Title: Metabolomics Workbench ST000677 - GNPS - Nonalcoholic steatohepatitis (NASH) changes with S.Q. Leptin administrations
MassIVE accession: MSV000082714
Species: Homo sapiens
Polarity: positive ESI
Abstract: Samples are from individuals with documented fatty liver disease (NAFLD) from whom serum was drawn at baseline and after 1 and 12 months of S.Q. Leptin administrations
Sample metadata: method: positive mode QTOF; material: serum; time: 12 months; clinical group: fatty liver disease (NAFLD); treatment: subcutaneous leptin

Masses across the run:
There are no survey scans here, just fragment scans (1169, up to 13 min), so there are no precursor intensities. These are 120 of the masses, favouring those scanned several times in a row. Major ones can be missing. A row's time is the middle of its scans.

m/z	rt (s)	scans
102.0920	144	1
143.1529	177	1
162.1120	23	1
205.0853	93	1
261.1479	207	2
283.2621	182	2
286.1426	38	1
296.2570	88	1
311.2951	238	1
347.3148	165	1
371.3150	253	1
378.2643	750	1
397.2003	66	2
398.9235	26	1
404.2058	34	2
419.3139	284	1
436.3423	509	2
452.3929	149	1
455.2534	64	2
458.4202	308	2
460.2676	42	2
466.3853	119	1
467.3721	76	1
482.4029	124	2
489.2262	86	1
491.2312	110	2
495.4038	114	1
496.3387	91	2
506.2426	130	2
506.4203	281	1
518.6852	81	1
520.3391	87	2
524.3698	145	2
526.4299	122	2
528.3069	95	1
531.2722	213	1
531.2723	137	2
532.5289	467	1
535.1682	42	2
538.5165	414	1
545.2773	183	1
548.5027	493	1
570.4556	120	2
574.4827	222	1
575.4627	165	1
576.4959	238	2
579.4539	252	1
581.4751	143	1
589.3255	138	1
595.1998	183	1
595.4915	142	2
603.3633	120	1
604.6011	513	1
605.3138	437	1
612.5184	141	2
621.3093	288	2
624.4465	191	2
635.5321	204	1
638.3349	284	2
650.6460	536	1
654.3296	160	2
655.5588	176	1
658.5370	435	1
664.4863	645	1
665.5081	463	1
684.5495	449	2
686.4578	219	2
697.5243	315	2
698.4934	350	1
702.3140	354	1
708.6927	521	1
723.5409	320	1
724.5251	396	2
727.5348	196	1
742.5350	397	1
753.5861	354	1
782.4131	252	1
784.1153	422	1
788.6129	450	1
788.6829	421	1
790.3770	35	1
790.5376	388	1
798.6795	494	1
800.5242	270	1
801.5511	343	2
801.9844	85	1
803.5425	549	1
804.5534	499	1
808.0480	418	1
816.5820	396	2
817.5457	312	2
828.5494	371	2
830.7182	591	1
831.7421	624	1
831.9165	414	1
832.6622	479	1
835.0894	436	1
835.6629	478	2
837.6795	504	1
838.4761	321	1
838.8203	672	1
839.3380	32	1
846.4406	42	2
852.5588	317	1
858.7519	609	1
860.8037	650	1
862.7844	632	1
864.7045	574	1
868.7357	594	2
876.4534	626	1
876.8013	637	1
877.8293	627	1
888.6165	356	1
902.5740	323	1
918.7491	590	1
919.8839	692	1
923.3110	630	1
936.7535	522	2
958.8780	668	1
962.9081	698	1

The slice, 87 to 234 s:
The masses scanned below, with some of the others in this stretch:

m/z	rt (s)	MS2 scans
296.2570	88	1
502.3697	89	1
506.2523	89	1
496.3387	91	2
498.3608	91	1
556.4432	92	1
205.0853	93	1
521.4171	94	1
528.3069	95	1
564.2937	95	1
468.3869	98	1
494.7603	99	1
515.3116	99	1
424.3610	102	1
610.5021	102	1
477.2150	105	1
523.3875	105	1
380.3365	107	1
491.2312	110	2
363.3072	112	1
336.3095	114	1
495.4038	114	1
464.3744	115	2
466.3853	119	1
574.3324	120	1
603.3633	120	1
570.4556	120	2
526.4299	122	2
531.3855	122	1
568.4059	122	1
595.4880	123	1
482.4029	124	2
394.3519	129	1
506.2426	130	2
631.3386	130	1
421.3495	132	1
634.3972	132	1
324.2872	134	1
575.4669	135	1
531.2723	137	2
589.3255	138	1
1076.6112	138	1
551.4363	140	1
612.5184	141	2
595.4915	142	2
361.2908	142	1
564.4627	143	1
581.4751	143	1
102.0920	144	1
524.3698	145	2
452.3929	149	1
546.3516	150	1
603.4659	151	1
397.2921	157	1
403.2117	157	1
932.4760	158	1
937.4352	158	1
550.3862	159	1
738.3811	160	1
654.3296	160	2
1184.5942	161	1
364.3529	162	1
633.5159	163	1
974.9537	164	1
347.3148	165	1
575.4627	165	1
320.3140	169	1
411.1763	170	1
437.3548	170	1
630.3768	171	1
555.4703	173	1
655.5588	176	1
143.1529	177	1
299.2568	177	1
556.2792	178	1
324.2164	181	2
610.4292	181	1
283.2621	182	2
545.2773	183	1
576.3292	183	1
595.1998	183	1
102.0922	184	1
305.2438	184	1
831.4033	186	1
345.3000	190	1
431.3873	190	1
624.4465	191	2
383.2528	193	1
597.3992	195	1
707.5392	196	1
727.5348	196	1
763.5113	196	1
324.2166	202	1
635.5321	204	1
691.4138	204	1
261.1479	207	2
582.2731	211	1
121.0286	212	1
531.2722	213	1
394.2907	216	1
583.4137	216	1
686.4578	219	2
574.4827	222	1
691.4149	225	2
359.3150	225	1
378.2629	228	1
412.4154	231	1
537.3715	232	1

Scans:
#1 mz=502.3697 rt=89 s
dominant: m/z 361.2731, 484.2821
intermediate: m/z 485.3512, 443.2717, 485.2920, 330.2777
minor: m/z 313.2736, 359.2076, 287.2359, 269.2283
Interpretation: Best ion formula, uncertain: C27H52NO7+. A better scan would help confirm this.

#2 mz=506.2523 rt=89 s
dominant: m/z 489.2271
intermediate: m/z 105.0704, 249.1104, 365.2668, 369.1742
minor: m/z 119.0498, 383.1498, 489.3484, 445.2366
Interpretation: Best ion formula, uncertain: C30H36NO6+. Estimated probability 0.57.
Annotated peaks:
- 105.0704 = C8H9+
- 119.0498 = C8H7O+
- 249.1104 = C14H17O4+
- 369.1742 = C25H23NO2+•
- 383.1498 = C22H23O6+
- 489.2271 = C30H33O6+ loss of NH3

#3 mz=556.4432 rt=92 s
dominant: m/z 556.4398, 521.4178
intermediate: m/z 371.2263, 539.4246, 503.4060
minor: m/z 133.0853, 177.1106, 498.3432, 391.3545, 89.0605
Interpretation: Ion formula C28H62NO9+; adduct and structure open.

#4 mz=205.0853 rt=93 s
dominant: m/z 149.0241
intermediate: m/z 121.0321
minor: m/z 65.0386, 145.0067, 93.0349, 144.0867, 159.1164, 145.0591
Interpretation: Likely Monobutyl phthalate, CCCCOC(=O)c1ccccc1C(=O)O or a close isomer (C12H14O4, [M+H-H2O]+). Estimated probability 0.80. Likely class: Benzene and substituted derivatives.
Annotated peaks:
- 65.0386 = C5H5+
- 149.0241 = C8H5O3+ loss of C4H8
Possible structures for C12H14O4 [M+H-H2O]+ (probability):
- Monobutyl phthalate, CCCCOC(=O)c1ccccc1C(=O)O: 0.38
- not listed: 0.62

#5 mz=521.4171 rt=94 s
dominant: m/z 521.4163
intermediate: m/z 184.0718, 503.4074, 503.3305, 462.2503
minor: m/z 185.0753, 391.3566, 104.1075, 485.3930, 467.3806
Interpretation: Losses from the precursor: H2O to 503.4074. Small ions: 104.1075 C5H14NO+. Commonly read as 104.1075 (choline), though other structures fit.

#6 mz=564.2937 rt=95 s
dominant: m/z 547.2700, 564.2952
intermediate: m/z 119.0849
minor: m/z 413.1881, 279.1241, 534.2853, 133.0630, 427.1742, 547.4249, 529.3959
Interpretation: Best ion formula, uncertain: C33H42NO7+. Estimated probability 0.57.
Annotated peaks:
- 119.0849 = C9H11+
- 427.1742 = C24H27O7+
- 534.2853 = C32H40NO6+ loss of CH2O
- 547.2700 = C33H39O7+ loss of NH3
- 564.2952 = precursor

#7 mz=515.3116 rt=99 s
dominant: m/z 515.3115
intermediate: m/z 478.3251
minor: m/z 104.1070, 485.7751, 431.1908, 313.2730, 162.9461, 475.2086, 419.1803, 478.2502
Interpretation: Small ions: 104.1070 C5H14NO+. Commonly read as 104.1070 (choline), though other structures fit.

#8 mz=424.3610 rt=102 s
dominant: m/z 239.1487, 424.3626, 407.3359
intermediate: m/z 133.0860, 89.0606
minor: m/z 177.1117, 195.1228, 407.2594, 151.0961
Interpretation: Likely Laureth-5, CCCCCCCCCCCCOCCOCCOCCOCCOCCO or a close isomer (C22H46O6, [M+NH4]+). Estimated probability 0.78.
Annotated peaks:
- 239.1487 = C10H23O6+
- 407.3359 = C22H47O6+ loss of NH3
- 424.3626 = precursor

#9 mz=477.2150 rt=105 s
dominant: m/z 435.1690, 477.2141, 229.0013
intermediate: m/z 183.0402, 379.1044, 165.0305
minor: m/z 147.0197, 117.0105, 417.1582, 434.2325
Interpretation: Best ion formula, uncertain: C22H39O7P2+. Estimated probability 0.74.
Annotated peaks:
- 147.0197 = C5H8O3P+
- 165.0305 = C5H10O4P+
- 229.0013 = C5H11O6P2+
- 379.1044 = C15H25O7P2+ loss of C7H14
- 417.1582 = C19H31O6P2+ loss of C3H8O
- 435.1690 = C19H33O7P2+ loss of C3H6
- 477.2141 = precursor

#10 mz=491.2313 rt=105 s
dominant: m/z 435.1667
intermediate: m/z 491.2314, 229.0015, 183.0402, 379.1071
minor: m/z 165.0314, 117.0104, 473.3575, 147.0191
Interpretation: Best ion formula, uncertain: C23H41O7P2+. Estimated probability 0.59.
Annotated peaks:
- 165.0314 = C5H10O4P+
- 229.0015 = C5H11O6P2+
- 379.1071 = C15H25O7P2+
- 435.1667 = C19H33O7P2+ loss of C4H8
- 491.2314 = precursor

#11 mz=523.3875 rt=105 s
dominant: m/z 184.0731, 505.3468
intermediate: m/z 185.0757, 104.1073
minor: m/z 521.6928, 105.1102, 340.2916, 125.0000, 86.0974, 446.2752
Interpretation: A weak lead: LPC O-18:2, C26H52NO6P, [M+NH4]+. Estimated probability 0.53.
Annotated peaks:
- 104.1073 = C5H14NO+
- 125.0000 = C2H6O4P+
- 184.0731 = C5H15NO4P+

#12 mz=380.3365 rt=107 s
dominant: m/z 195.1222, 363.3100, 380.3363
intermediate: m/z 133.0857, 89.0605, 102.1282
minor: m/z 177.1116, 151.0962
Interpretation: Likely 3,6,9,12-Tetraoxatetracosan-1-ol, CCCCCCCCCCCCOCCOCCOCCOCCO or a close isomer (C20H42O5, [M+NH4]+). Estimated probability 0.79.
Annotated peaks:
- 195.1222 = C8H19O5+
- 363.3100 = C20H43O5+ loss of NH3
- 380.3363 = precursor

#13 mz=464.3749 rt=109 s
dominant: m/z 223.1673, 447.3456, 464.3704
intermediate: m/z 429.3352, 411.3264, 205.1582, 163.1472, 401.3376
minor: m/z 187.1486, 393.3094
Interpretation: C28H50NO4+; most likely C28H46O4 as [M+NH4]+. No structure assigned. Estimated probability 0.77.
Annotated peaks:
- 163.1472 = C12H19+
- 187.1486 = C14H19+
- 205.1582 = C14H21O+
- 411.3264 = C28H43O2+ loss of 2 H2O + NH3
- 429.3352 = C28H45O3+ loss of H2O + NH3
- 447.3456 = C28H47O4+ loss of NH3
- 464.3704 = precursor

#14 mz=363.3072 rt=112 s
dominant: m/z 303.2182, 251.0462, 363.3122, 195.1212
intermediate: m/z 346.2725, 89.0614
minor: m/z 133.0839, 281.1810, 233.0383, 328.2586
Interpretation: Elutes with scan 12, and the two masses fit one molecule, C20H42O5, as [M+NH4]+ there and [M+H]+ here. That would make the ion C20H43O5+.

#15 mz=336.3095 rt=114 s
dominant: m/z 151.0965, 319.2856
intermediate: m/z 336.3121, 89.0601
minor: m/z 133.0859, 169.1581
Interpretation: Likely Triethylene Glycol Monododecyl Ether, CCCCCCCCCCCCOCCOCCOCCO or a close isomer (C18H38O4, [M+NH4]+). Estimated probability 0.80.
Annotated peaks:
- 151.0965 = C6H15O4+
- 169.1581 = C11H21O+
- 319.2856 = C18H39O4+ loss of NH3
- 336.3121 = precursor

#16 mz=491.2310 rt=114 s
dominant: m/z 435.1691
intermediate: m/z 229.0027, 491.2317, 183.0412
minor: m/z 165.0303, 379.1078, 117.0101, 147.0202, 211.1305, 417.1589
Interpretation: Best ion formula, uncertain: C23H41O7P2+. Estimated probability 0.59. Likely class: Benzene and substituted derivatives.
Annotated peaks:
- 165.0303 = C5H10O4P+
- 229.0027 = C5H11O6P2+
- 379.1078 = C15H25O7P2+
- 435.1691 = C19H33O7P2+ loss of C4H8
- 491.2317 = precursor

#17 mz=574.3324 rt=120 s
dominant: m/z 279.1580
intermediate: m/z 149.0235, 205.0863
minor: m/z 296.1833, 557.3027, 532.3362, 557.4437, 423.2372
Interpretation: Ranked ion formulas (unconfirmed): C30H49NNaO8+, score 0.26; C32H48NO8+, score 0.09.

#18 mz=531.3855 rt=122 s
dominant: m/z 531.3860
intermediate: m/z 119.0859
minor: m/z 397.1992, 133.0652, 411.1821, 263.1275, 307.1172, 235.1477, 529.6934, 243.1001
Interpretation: C27H56NaO8+; most likely C27H56O8 as [M+Na]+. No structure assigned. This ion alone may not settle the call. Estimated probability 0.86.
Annotated peaks:
- 119.0859 = C9H11+
- 133.0652 = C9H9O+
- 531.3860 = precursor

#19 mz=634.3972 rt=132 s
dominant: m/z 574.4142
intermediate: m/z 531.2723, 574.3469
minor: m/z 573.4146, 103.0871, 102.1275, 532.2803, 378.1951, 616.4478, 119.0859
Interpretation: Small ions: 103.0871 C4H11N2O+, 102.1275 C6H16N+.

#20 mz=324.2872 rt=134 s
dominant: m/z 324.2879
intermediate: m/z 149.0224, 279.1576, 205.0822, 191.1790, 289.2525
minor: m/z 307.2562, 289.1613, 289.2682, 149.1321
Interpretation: Small ions: 149.1321 C11H17+.

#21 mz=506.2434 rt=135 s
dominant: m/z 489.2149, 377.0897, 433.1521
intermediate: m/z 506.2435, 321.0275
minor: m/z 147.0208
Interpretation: C23H42NO7P2+; most likely C23H38O7P2 as [M+NH4]+. No structure assigned. Estimated probability 0.81.
Annotated peaks:
- 147.0208 = C5H8O3P+
- 321.0275 = C11H15O7P2+
- 377.0897 = C15H23O7P2+
- 433.1521 = C19H31O7P2+ loss of C4H11N
- 489.2149 = C23H39O7P2+ loss of NH3
- 506.2435 = precursor
Possible structures for C23H38O7P2 [M+NH4]+ (probability):
- CC(C)(C)c1cc(C(C)(C)C)c(OP2OCC3(CO2)COP(=O)(O)OC3)c(C(C)(C)C)c1 (in silico): 0.18
- not listed: 0.82

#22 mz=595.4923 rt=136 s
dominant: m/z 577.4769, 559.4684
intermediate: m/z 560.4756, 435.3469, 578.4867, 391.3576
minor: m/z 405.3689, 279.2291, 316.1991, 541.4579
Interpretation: C36H67O6+; most likely C36H66O6 as [M+H]+. No structure assigned. Estimated probability 0.86.
Annotated peaks:
- 391.3576 = C26H47O2+
- 435.3469 = C27H47O4+
- 541.4579 = C36H61O3+ loss of 3 H2O
- 559.4684 = C36H63O4+ loss of 2 H2O
- 560.4756 = C36H64O4+•
- 578.4867 = C36H66O5+•

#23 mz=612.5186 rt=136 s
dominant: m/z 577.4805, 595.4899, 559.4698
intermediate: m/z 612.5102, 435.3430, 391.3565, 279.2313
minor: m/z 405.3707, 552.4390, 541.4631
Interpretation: Comes out with scan 22, and together they fit one molecule, C36H66O6, as [M+H]+ there and [M+NH4]+ here. So this ion is probably C36H70NO6+.
Annotated peaks:
- 279.2313 = C18H31O2+
- 391.3565 = C26H47O2+
- 405.3707 = C27H49O2+
- 541.4631 = C36H61O3+
- 559.4698 = C36H63O4+ loss of 2 H2O + NH3
- 577.4805 = C36H65O5+ loss of H2O + NH3
- 595.4899 = C36H67O6+ loss of NH3

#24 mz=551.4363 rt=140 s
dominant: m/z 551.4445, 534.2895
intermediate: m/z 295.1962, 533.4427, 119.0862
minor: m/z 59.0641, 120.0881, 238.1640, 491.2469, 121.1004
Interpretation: Small ions: 121.1004 C9H13+, 119.0862 C9H11+.

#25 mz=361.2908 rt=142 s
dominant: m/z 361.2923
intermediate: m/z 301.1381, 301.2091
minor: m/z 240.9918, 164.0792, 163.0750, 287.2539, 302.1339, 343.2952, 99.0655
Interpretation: Small ions: 99.0655 C3H7N4+.

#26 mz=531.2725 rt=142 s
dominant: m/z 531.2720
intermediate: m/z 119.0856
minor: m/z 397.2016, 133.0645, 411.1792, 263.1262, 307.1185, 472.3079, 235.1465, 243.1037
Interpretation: Best ion formula, uncertain: C33H39O6+. This ion alone may not settle the call. Estimated probability 0.63.
Annotated peaks:
- 119.0856 = C9H11+
- 133.0645 = C9H9O+
- 235.1465 = C18H19+
- 263.1262 = C15H19O4+
- 307.1185 = C16H19O6+
- 397.2016 = C24H29O5+
- 411.1792 = C24H27O6+
- 531.2720 = precursor

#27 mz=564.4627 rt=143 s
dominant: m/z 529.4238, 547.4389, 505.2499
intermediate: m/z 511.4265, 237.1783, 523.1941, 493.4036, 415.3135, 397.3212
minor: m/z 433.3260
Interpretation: Losses from the precursor: NH3 to 547.4389, H2O + NH3 to 529.4238.

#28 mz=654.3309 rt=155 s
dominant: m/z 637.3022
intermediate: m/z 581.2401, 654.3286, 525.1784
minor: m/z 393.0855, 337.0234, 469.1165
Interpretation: Tentatively CC(C)(C)c1ccc(OP2(=O)OCC3(CO2)COP(=O)(Oc2ccc(C(C)(C)C)cc2C(C)(C)C)OC3)c(C(C)(C)C)c1 (C33H50O8P2, [M+NH4]+). Estimated probability 0.63.
Annotated peaks:
- 525.1784 = C25H35O8P2+
- 581.2401 = C29H43O8P2+ loss of C4H11N
- 637.3022 = C33H51O8P2+ loss of NH3
- 654.3286 = precursor
Possible structures for C33H50O8P2 [M+NH4]+ (probability):
- CC(C)(C)c1ccc(OP2(=O)OCC3(CO2)COP(=O)(Oc2ccc(C(C)(C)C)cc2C(C)(C)C)OC3)c(C(C)(C)C)c1: 0.63
- not listed: 0.37

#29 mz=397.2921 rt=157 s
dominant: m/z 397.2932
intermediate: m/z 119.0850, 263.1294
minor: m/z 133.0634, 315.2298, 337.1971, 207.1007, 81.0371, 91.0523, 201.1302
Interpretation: C21H42NaO5+; most likely C21H42O5 as [M+Na]+. No structure assigned. This ion alone may not settle the call. Estimated probability 0.78.
Annotated peaks:
- 119.0850 = C9H11+
- 397.2932 = precursor

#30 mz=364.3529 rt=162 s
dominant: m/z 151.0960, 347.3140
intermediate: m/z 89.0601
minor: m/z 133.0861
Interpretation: Small ions: 133.0861 C6H13O3+, 89.0601 C4H9O2+. Commonly read as 89.0601 (polyethylene glycol unit), though other structures fit.

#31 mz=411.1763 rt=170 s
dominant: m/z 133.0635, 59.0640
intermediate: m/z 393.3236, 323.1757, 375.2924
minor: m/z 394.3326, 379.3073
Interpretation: Best ion formula, uncertain: C22H28NaO6+.

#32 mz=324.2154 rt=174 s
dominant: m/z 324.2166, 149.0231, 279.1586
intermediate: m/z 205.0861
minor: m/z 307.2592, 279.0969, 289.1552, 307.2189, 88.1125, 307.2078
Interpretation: Ion formula C18H30NO4+; adduct and structure open. A better scan would help confirm this. Estimated probability 0.93.
Annotated peaks:
- 149.0231 = C8H5O3+
- 279.1586 = C16H23O4+ loss of C2H7N
- 324.2166 = precursor

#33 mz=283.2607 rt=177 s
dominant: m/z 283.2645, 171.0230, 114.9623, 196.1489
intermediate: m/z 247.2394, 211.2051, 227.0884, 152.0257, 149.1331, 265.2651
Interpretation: Best ion formula, uncertain: C18H35O2+. A better scan would help confirm this.

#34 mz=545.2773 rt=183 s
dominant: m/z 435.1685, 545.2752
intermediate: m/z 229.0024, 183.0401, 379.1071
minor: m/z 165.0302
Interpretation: Ranked ion formulas (unconfirmed): C32H43NaO4P+, score 0.08.

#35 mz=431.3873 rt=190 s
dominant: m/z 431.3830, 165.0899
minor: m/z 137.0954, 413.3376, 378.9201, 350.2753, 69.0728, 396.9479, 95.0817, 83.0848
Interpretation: Ranked ion formulas (unconfirmed): C29H51O2+, score 0.50. If right, neutral C29H50O2, [M+H]+. Assuming C29H51O2+: fragments: 165.0899 C10H13O2+, 137.0954 C9H13O+.

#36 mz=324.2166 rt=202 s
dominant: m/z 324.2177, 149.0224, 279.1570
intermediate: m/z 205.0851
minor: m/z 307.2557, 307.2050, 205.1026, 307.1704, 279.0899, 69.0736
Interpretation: Ranked ion formulas (unconfirmed): C18H30NO4+, score 0.53. If right, neutral C18H29NO4, [M+H]+. Assuming C18H30NO4+: fragment formulas: 279.1570 C16H23O4+, 149.0224 C8H5O3+.

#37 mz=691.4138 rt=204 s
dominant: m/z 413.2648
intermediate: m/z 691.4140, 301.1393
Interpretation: Best ion formula, uncertain: C40H60NaO8+. Estimated probability 0.55.
Annotated peaks:
- 301.1393 = C16H22NaO4+
- 413.2648 = C24H38NaO4+
- 691.4140 = precursor

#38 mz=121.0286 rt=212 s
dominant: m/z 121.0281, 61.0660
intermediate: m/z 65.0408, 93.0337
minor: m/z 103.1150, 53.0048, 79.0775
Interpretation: Ion formula C7H5O2+; adduct and structure open.

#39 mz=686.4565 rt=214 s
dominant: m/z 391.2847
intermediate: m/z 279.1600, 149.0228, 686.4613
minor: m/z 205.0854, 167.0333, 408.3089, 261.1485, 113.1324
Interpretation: Ranked ion formulas (unconfirmed): C40H64NO8+, score 0.11.

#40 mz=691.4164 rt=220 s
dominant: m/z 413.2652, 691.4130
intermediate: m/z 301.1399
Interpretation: Best ion formula, uncertain: C40H60NaO8+. A better scan would help confirm this. Estimated probability 0.86.
Annotated peaks:
- 301.1399 = C16H22NaO4+
- 691.4130 = precursor

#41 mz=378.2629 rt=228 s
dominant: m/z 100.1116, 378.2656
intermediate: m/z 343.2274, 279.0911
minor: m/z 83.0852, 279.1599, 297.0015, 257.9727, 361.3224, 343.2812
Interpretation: C22H36NO4+; most likely C22H35NO4 as [M+H]+. No structure assigned. Estimated probability 0.89.
Annotated peaks:
- 83.0852 = C6H11+
- 100.1116 = C6H14N+
- 279.1599 = C16H23O4+ loss of C6H13N
- 343.2274 = C22H31O3+ loss of H2O + NH3
- 378.2656 = precursor

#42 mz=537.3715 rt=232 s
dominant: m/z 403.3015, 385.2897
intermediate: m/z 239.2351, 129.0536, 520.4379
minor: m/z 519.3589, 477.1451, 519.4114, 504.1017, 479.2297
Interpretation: Ranked ion formulas (unconfirmed): C30H53N2O4S+, score 0.26.

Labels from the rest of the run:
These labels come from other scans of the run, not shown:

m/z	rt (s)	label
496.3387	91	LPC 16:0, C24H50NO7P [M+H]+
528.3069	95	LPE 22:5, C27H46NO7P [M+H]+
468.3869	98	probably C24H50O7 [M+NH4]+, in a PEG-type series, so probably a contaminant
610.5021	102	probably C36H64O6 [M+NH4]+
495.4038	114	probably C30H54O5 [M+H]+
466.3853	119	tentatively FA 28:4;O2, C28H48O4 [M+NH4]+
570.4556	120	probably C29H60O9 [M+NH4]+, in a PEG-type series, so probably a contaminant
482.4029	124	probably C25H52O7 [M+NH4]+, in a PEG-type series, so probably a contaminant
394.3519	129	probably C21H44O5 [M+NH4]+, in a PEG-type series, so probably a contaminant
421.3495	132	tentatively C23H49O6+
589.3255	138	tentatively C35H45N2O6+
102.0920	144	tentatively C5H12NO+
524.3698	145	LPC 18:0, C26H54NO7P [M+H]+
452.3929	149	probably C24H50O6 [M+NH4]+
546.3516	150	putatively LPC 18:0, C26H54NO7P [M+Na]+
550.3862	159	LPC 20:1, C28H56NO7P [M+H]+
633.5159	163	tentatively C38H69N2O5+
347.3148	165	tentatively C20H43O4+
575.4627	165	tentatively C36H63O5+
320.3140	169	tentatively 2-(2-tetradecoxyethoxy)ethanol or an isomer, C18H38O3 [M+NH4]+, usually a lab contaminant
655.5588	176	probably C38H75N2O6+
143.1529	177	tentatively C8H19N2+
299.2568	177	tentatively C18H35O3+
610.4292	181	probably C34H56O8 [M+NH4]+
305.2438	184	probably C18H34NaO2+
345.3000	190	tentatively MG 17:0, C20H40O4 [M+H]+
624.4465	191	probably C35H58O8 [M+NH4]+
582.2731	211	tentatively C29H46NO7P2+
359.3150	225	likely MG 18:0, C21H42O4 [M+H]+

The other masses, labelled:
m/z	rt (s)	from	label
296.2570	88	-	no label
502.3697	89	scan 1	tentatively C27H52NO7+
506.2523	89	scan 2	tentatively C30H36NO6+
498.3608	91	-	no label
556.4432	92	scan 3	probably C28H62NO9+, in a PEG-type series, so probably a contaminant
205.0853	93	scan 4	likely Monobutyl phthalate or an isomer, C12H14O4 [M+H-H2O]+, usually a lab contaminant
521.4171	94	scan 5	no label
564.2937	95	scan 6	tentatively C33H42NO7+
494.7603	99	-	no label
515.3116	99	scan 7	no label
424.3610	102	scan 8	likely Laureth-5 or an isomer, C22H46O6 [M+NH4]+, usually a lab contaminant
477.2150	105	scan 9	tentatively C22H39O7P2+
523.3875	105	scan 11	tentatively LPC O-18:2, C26H52NO6P [M+NH4]+
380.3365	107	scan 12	likely 3,6,9,12-Tetraoxatetracosan-1-ol or an isomer, C20H42O5 [M+NH4]+, usually a lab contaminant
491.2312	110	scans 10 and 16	tentatively C23H41O7P2+
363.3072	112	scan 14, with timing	probably [M+H]+ of the molecule that gives 380.3365 (likely 3,6,9,12-Tetraoxatetracosan-1-ol or an isomer), usually a lab contaminant
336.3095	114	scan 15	likely Triethylene Glycol Monododecyl Ether or an isomer, C18H38O4 [M+NH4]+, usually a lab contaminant
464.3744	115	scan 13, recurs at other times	probably C28H46O4 [M+NH4]+ (perhaps background, or a peak's tail)
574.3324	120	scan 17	no label
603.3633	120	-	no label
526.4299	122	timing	probably [M+NH4]+ of the molecule that gives 531.3855 (C27H56O8)
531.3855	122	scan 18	probably C27H56O8 [M+Na]+
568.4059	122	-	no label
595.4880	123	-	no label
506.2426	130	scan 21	probably C23H38O7P2 [M+NH4]+
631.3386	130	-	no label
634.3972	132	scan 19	no label
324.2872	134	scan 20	no label
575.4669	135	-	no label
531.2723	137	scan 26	tentatively C33H39O6+
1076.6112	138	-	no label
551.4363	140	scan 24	no label
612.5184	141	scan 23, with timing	probably [M+NH4]+ of the molecule that gives 595.4915 (C36H66O6)
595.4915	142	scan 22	probably C36H66O6 [M+H]+
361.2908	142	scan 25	no label
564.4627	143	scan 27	no label
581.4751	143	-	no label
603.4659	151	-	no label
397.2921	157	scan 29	probably C21H42O5 [M+Na]+
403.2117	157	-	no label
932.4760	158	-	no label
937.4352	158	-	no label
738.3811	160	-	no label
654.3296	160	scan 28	tentatively CC(C)(C)c1ccc(OP2(=O)OCC3(CO2)COP(=O)(Oc2ccc(C(C)(C)C)cc2C(C)(C)C)OC3)c(C(C)(C)C)c1, C33H50O8P2 [M+NH4]+, usually a lab contaminant
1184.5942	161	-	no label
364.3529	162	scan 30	no label
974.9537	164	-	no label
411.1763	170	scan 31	tentatively C22H28NaO6+
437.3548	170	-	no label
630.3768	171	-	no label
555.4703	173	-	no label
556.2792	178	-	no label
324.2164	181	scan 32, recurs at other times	probably C18H30NO4+ (perhaps background, or a peak's tail)
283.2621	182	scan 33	tentatively C18H35O2+
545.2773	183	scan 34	no label
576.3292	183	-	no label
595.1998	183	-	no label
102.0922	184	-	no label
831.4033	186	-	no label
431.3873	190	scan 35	no label
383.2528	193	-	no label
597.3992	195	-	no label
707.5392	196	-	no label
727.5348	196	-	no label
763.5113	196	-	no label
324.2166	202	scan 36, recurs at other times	no label (perhaps background, or a peak's tail)
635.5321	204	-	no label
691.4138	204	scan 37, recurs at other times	tentatively C40H60NaO8+ (perhaps background, or a peak's tail)
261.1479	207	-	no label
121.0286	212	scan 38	probably C7H5O2+
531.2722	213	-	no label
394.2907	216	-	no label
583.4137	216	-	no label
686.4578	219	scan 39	no label
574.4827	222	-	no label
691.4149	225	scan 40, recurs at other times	tentatively C40H60NaO8+ (perhaps background, or a peak's tail)
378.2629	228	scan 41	probably C22H35NO4 [M+H]+
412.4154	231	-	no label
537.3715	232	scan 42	no label

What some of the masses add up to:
- At 107 s, 2 masses probably come from one molecule, likely 3,6,9,12-Tetraoxatetracosan-1-ol or an isomer (C20H42O5), usually a lab contaminant: 380.3365 [M+NH4]+ and 363.3072 [M+H]+.
- At 122 s, 2 masses probably come from one molecule, C27H56O8: 531.3855 [M+Na]+ and 526.4299 [M+NH4]+.
- At 142 s, 2 masses probably come from one molecule, C36H66O6: 595.4915 [M+H]+ and 612.5184 [M+NH4]+.